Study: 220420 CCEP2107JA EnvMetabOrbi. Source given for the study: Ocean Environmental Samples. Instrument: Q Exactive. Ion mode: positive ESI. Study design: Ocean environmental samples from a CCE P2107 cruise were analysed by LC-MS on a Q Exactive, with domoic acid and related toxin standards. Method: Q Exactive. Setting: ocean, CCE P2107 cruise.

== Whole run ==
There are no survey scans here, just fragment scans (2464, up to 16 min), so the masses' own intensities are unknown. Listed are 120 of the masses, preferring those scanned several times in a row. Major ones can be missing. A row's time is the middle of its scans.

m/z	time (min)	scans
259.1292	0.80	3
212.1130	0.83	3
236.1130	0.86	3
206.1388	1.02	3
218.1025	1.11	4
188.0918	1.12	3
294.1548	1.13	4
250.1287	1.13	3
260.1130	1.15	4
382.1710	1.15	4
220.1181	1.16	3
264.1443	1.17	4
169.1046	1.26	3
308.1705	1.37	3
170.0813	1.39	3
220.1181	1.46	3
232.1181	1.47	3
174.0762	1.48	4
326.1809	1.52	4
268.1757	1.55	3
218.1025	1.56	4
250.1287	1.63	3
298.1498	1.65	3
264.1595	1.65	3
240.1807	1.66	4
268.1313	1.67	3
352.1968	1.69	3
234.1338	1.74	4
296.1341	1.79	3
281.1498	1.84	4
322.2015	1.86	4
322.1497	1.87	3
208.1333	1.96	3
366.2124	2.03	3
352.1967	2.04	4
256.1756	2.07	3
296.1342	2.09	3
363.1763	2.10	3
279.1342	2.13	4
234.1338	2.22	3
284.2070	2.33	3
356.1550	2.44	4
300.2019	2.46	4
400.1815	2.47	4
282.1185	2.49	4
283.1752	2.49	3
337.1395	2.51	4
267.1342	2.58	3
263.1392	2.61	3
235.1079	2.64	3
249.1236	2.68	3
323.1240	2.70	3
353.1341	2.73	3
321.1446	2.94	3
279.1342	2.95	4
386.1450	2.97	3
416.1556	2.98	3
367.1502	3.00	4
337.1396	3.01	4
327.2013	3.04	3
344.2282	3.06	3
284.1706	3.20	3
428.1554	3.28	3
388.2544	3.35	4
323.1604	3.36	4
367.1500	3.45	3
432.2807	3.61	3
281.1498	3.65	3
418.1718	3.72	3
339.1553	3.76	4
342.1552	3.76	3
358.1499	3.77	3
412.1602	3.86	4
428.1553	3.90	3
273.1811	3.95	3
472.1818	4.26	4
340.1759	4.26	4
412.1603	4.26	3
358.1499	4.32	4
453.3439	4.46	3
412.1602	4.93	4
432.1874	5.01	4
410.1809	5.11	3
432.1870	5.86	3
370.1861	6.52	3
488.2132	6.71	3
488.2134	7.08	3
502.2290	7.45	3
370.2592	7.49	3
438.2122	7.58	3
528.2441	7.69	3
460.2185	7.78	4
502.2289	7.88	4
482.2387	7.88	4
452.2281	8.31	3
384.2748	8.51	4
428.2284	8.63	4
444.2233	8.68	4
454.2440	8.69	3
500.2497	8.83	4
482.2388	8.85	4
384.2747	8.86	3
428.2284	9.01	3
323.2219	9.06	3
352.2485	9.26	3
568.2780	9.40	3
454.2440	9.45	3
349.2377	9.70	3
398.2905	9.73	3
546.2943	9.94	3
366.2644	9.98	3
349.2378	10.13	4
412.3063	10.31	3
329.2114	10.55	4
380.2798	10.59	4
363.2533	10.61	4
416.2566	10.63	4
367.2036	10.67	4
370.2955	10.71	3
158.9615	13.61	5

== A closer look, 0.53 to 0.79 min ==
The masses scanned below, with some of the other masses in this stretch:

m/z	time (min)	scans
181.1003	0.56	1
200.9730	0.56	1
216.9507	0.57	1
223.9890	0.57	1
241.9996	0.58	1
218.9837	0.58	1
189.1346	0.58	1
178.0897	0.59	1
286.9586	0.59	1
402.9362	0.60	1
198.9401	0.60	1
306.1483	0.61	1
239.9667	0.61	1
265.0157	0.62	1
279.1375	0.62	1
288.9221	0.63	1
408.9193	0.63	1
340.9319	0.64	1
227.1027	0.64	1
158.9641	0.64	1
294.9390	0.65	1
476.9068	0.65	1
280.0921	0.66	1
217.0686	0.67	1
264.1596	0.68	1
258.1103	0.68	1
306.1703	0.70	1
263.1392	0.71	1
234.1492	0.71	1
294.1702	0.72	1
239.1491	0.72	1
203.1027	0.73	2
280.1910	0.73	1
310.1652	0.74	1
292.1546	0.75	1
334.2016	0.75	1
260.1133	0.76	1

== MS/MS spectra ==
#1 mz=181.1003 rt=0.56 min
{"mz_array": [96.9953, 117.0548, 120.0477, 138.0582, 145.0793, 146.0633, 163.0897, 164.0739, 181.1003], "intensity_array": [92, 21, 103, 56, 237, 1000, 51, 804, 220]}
C6H17N2O2S+; most likely C6H16N2O2S as [M+H]+. No structure assigned.
Fragment ions:
120.0477 C4H10NOS+ (C2H7NO lost)
138.0582 C4H12NO2S+ (C2H5N lost)
145.0793 C6H13N2S+ (2 H2O lost)
146.0633 C6H12NOS+ (H2O + NH3 lost)
163.0897 C6H15N2OS+ (H2O lost)
164.0739 C6H14NO2S+ (NH3 lost)
181.1003 precursor

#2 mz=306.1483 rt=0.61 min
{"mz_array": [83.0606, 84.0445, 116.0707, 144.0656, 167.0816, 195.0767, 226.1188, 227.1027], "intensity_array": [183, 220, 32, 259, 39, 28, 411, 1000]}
Candidate ion formulas, none certain: C12H24N3O4S+, score 0.84. Top candidate: [M+H]+ of C12H23N3O4S. If C12H24N3O4S+: fragments: 227.1027 C10H15N2O4+, 226.1188 C10H16N3O3+, 144.0656 C6H10NO3+, 84.0445 C4H6NO+, 83.0606 C4H7N2+.

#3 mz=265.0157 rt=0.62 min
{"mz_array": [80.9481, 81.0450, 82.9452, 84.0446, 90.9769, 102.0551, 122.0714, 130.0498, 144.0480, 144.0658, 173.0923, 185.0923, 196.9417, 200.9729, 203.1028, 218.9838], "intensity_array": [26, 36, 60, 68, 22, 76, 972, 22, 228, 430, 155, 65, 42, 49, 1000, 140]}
Not annotated.

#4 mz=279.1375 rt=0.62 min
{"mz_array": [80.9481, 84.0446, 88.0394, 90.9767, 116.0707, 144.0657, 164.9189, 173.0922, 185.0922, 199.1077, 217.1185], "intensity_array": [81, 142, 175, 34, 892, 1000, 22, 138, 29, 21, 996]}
C11H23N2O4S+; most likely C11H23N2O4S as [M]+. No structure assigned.
Fragment ions:
84.0446 C4H6NO+ (C7H17NO3S lost)
88.0394 C3H6NO2+ (C8H17NO2S lost)
116.0707 C5H10NO2+ (C6H13NO2S lost)
144.0657 C6H10NO3+ (C5H13NOS lost)
173.0922 C7H13N2O3+ (C4H10OS lost)
217.1185 C9H17N2O4+ (C2H6S lost)
Candidates for C11H23N2O4S [M]+, with the chance of each:
0.12 COC(=O)C(CC[S+](C)C)NC(=O)C(N)C(C)O (in silico)
0.88 not listed

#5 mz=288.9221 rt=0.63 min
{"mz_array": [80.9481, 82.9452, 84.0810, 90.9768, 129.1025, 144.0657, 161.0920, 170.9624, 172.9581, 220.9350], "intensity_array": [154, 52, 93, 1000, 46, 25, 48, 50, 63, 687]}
Reads as inorganic or metal-containing ion.

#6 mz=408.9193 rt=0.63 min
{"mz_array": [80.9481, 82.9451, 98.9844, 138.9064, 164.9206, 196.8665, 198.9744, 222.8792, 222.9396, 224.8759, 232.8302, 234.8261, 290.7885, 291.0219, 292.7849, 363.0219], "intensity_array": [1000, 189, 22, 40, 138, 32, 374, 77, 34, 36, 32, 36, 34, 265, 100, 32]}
Reads as inorganic or metal-containing ion.

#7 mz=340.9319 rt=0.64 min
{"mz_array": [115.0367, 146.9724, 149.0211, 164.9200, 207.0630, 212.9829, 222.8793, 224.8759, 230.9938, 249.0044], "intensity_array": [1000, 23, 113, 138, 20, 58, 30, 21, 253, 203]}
Reads as inorganic or metal-containing ion. A better scan would help confirm this.

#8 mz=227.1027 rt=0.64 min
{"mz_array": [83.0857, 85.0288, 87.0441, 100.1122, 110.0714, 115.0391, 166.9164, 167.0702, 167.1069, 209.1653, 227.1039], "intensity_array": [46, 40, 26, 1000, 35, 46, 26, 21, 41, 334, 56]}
Composition C10H15N2O4+; not identified further. This ion alone may not settle the call.

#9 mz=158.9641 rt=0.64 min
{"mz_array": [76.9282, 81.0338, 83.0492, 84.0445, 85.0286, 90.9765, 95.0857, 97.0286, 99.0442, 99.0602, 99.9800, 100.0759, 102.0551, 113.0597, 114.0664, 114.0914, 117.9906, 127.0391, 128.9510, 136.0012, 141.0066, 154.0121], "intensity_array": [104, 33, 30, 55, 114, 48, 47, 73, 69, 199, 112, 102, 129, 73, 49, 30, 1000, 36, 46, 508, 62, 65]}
Reads as salt cluster ion. A better scan would help confirm this.

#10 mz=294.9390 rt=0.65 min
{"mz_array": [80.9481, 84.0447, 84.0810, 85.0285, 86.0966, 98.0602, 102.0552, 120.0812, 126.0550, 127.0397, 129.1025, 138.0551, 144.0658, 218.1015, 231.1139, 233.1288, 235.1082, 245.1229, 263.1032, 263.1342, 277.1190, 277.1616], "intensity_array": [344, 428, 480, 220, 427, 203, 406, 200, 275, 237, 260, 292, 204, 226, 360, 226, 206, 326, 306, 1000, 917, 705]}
Reads as salt cluster ion. A better scan would help confirm this.

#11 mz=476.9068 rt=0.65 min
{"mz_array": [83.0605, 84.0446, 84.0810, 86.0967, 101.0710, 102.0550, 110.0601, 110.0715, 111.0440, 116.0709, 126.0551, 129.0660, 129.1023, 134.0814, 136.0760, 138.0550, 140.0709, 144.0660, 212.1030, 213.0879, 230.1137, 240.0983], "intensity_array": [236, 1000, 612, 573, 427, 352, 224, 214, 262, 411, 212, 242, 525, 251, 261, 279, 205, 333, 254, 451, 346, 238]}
Reads as inorganic or metal-containing ion. A better scan would help confirm this.

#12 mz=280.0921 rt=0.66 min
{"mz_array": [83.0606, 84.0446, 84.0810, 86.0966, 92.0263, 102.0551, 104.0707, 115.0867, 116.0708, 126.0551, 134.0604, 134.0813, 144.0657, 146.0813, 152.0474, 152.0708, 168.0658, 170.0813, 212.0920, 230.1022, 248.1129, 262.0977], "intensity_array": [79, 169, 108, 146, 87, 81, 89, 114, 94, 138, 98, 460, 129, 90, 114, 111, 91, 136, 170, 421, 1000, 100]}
Composition C8H20NNaO6P+; not identified further. This ion alone may not settle the call.

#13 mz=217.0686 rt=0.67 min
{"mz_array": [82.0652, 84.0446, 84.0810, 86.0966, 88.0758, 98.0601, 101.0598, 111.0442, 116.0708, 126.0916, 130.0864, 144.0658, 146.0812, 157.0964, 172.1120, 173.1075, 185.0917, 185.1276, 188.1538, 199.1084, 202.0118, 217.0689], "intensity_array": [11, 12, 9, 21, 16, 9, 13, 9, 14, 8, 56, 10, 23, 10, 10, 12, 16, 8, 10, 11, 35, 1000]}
Low-mass fragments fit 144.0658 C6H10NO3+, 101.0598 C5H9O2+, 98.0601 C5H8NO+, 84.0446 C4H6NO+, 82.0652 C5H8N+. Commonly read as 84.0446 (glutamate or glutamine fragment), though other structures fit.

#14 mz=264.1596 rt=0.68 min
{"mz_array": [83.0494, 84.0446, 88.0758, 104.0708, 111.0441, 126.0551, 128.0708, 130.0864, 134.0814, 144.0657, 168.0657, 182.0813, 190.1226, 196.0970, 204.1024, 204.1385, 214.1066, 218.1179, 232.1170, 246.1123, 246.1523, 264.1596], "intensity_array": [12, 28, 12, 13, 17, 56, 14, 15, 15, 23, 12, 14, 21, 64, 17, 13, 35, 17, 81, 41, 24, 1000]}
Ion formula probably C15H22NO3+.
Fragment ions:
83.0494 C5H7O+ (C10H15NO2 lost)
84.0446 C4H6NO+ (C11H16O2 lost)
88.0758 C4H10NO+ (C11H12O2 lost)
104.0708 C4H10NO2+ (C11H12O lost)
111.0441 C6H7O2+ (C9H15NO lost)
126.0551 C6H8NO2+ (C9H14O lost)
128.0708 C6H10NO2+ (C9H12O lost)
130.0864 C6H12NO2+ (C9H10O lost)
134.0814 C5H12NO3+ (C10H10 lost)
144.0657 C6H10NO3+ (C9H12 lost)
168.0657 C8H10NO3+ (C7H12 lost)
182.0813 C9H12NO3+ (C6H10 lost)
190.1226 C12H16NO+ (C3H6O2 lost)
196.0970 C10H14NO3+ (C5H8 lost)
204.1024 C12H14NO2+ (C3H8O lost)
204.1385 C13H18NO+ (C2H4O2 lost)
218.1179 C13H16NO2+ (C2H6O lost)
264.1596 precursor

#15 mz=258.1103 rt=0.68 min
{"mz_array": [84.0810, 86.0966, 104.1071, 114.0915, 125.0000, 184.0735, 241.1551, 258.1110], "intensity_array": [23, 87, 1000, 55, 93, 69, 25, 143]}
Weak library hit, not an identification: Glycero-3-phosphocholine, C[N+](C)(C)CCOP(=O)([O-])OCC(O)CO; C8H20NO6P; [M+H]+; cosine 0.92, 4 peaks. Candidate ion formulas, none certain: C8H21NO6P+, score 0.58; C10H21KNO4+, score 0.25; C13H17NNaO3+, score 0.09. If C8H21NO6P+: fragment formulas: 184.0735 C5H15NO4P+, 125.0000 C2H6O4P+, 114.0915 C6H12NO+, 104.1071 C5H14NO+, 86.0966 C5H12N+.

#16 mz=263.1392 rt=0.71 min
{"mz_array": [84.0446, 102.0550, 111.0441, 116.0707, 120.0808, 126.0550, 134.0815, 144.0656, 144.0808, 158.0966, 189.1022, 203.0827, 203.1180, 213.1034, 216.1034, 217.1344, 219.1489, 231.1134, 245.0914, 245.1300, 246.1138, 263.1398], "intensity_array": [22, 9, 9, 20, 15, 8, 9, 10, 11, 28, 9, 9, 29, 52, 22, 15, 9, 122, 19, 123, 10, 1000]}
Composition C14H19N2O3+; not identified further.
Fragment ions:
84.0446 C4H6NO+ (C10H13NO2 lost)
102.0550 C4H8NO2+ (C10H11NO lost)
111.0441 C6H7O2+ (C8H12N2O lost)
116.0707 C5H10NO2+ (C9H9NO lost)
120.0808 C8H10N+ (C6H9NO3 lost)
126.0550 C6H8NO2+ (C8H11NO lost)
134.0815 C5H12NO3+ (C9H7N lost)
144.0656 C6H10NO3+ (C8H9N lost)
144.0808 C10H10N+ (C4H9NO3 lost)
158.0966 C11H12N+ (C3H7NO3 lost)
189.1022 C11H13N2O+ (C3H6O2 lost)
203.1180 C12H15N2O+ (C2H4O2 lost)
213.1034 C13H13N2O+
217.1344 C13H17N2O+ (CH2O2 lost)
219.1489 C13H19N2O+ (CO2 lost)
231.1134 C13H15N2O2+ (CH4O lost)
263.1398 precursor

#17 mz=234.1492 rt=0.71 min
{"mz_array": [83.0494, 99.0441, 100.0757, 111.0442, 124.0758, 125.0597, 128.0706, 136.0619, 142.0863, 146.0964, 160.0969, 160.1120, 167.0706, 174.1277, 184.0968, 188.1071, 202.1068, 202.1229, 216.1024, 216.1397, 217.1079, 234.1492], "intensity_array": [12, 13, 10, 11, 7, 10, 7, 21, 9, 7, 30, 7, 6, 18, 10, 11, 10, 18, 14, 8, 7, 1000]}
Composition C14H20NO2+; not identified further.
Fragment ions:
83.0494 C5H7O+ (C9H13NO lost)
99.0441 C5H7O2+ (C9H13N lost)
100.0757 C5H10NO+ (C9H10O lost)
111.0442 C6H7O2+ (C8H13N lost)
124.0758 C7H10NO+ (C7H10O lost)
125.0597 C7H9O2+ (C7H11N lost)
128.0706 C6H10NO2+ (C8H10 lost)
142.0863 C7H12NO2+ (C7H8 lost)
146.0964 C10H12N+ (C4H8O2 lost)
160.1120 C11H14N+ (C3H6O2 lost)
174.1277 C12H16N+ (C2H4O2 lost)
188.1071 C12H14NO+ (C2H6O lost)
202.1229 C13H16NO+ (CH4O lost)
234.1492 precursor

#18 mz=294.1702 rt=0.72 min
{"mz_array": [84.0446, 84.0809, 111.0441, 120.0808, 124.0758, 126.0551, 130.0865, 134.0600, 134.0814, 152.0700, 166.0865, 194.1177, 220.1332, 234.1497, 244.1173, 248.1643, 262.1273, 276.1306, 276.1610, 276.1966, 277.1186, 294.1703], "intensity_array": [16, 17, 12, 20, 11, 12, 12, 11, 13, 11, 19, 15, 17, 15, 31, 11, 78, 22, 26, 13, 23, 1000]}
Ion formula probably C16H24NO4+.
Fragment ions:
84.0446 C4H6NO+
84.0809 C5H10N+
111.0441 C6H7O2+ (C10H17NO2 lost)
120.0808 C8H10N+ (C8H14O4 lost)
124.0758 C7H10NO+ (C9H14O3 lost)
126.0551 C6H8NO2+ (C10H16O2 lost)
130.0865 C6H12NO2+ (C10H12O2 lost)
134.0600 C8H8NO+ (C8H16O3 lost)
134.0814 C5H12NO3+ (C11H12O lost)
152.0700 C8H10NO2+ (C8H14O2 lost)
166.0865 C9H12NO2+ (C7H12O2 lost)
194.1177 C11H16NO2+ (C5H8O2 lost)
220.1332 C13H18NO2+ (C3H6O2 lost)
234.1497 C14H20NO2+ (C2H4O2 lost)
248.1643 C15H22NO2+ (CH2O2 lost)
294.1703 precursor

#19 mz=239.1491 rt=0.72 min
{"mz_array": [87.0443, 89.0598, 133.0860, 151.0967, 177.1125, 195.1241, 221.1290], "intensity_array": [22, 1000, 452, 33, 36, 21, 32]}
[M+H]+ of C10H22O6; best candidate, uncertain: pentaethylene glycol, OCCOCCOCCOCCOCCO.
Fragment ions:
89.0598 C4H9O2+ (C6H14O4 lost)
133.0860 C6H13O3+ (C4H10O3 lost)
Candidates for C10H22O6 [M+H]+, with the chance of each:
0.53 pentaethylene glycol, OCCOCCOCCOCCOCCO
0.47 not listed

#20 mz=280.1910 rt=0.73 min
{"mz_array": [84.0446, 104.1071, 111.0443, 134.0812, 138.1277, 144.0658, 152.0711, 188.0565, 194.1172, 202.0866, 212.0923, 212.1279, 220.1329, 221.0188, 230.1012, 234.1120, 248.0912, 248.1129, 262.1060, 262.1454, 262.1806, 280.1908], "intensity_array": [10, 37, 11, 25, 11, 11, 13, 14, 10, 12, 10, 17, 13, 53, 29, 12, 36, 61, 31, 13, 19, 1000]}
Neutral losses: H2O to 262.1806, C5H8 to 212.1279. Low-mass fragments fit 152.0711 C8H10NO2+, 144.0658 C6H10NO3+, 138.1277 C9H16N+, 134.0812 C5H12NO3+, 111.0443 C6H7O2+, 104.1071 C5H14NO+, 84.0446 C4H6NO+. Commonly read as 104.1071 (choline), 84.0446 (glutamate or glutamine fragment), though other structures fit.

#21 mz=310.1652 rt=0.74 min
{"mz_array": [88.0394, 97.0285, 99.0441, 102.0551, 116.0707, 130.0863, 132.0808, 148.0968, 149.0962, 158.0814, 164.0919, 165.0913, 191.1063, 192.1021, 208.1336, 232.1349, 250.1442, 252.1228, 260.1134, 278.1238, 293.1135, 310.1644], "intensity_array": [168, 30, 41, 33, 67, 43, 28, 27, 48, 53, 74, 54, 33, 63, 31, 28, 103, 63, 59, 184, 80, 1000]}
Composition C16H24NO5+; not identified further.
Fragment ions:
88.0394 C3H6NO2+
97.0285 C5H5O2+
99.0441 C5H7O2+
102.0551 C4H8NO2+
116.0707 C5H10NO2+ (C11H14O3 lost)
130.0863 C6H12NO2+ (C10H12O3 lost)
132.0808 C9H10N+ (C7H14O5 lost)
148.0968 C6H14NO3+ (C10H10O2 lost)
149.0962 C10H13O+ (C6H11NO4 lost)
158.0814 C7H12NO3+ (C9H12O2 lost)
164.0919 C6H14NO4+ (C10H10O lost)
165.0913 C10H13O2+ (C6H11NO3 lost)
191.1063 C12H15O2+ (C4H9NO3 lost)
192.1021 C11H14NO2+ (C5H10O3 lost)
208.1336 C12H18NO2+ (C4H6O3 lost)
250.1442 C14H20NO3+ (C2H4O2 lost)
252.1228 C13H18NO4+ (C3H6O lost)
310.1644 precursor

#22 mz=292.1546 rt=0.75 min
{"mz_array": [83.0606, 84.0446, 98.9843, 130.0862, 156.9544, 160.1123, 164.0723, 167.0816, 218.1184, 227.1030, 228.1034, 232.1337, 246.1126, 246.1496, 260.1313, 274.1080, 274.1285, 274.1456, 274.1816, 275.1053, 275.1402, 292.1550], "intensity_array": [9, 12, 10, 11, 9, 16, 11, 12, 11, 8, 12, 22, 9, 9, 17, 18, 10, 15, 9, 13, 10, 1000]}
C16H22NO4+; most likely C16H21NO4 as [M+H]+. No structure assigned.
Fragment ions:
84.0446 C4H6NO+
130.0862 C6H12NO2+ (C10H10O2 lost)
160.1123 C11H14N+ (C5H8O4 lost)
218.1184 C13H16NO2+ (C3H6O2 lost)
232.1337 C14H18NO2+ (C2H4O2 lost)
246.1126 C14H16NO3+ (C2H6O lost)
246.1496 C15H20NO2+ (CH2O2 lost)
292.1550 precursor

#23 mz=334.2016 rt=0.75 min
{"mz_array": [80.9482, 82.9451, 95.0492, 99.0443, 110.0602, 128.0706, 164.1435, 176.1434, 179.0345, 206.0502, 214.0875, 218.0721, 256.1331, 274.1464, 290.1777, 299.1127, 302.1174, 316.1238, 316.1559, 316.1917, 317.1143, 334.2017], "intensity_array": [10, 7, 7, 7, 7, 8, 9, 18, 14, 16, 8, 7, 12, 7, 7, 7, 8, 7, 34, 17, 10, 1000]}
Ion formula probably C19H28NO4+.
Fragment ions:
95.0492 C6H7O+
99.0443 C5H7O2+
110.0602 C6H8NO+
128.0706 C6H10NO2+
164.1435 C11H18N+ (C8H10O4 lost)
176.1434 C12H18N+ (C7H10O4 lost)
179.0345 C9H7O4+ (C10H21N lost)
256.1331 C16H18NO2+
316.1917 C19H26NO3+ (H2O lost)
334.2017 precursor

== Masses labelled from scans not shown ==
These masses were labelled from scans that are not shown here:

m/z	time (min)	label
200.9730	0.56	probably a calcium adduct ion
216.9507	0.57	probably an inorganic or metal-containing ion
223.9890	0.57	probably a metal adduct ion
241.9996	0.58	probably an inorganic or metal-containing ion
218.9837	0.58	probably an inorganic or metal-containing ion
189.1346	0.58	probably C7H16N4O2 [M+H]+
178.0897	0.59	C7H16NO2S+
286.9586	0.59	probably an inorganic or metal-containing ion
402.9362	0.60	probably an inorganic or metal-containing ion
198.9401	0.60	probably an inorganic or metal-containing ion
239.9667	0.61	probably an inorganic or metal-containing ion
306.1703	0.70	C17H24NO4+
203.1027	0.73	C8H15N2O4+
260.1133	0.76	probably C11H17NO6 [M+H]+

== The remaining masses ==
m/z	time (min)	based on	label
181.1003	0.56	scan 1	probably C6H16N2O2S [M+H]+
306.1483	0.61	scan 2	not assigned
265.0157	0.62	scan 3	not assigned
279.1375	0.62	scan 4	probably C11H23N2O4S [M]+
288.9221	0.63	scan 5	probably an inorganic or metal-containing ion
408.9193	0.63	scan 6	probably an inorganic or metal-containing ion
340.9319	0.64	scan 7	probably an inorganic or metal-containing ion
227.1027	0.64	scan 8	probably C10H15N2O4+
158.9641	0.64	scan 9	probably a salt cluster ion
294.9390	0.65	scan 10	probably a salt cluster ion
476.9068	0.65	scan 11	probably an inorganic or metal-containing ion
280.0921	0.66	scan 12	probably C8H20NNaO6P+
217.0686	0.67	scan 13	not assigned
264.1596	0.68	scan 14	tentatively C15H22NO3+
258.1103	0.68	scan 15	not assigned
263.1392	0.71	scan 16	C14H19N2O3+
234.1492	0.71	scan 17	C14H20NO2+
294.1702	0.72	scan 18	tentatively C16H24NO4+
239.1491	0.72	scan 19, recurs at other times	tentatively pentaethylene glycol, C10H22O6 [M+H]+, usually a lab contaminant (perhaps background, or a peak's tail)
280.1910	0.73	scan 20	not assigned
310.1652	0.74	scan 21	C16H24NO5+
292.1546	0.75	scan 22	probably C16H21NO4 [M+H]+
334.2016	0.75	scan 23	tentatively C19H28NO4+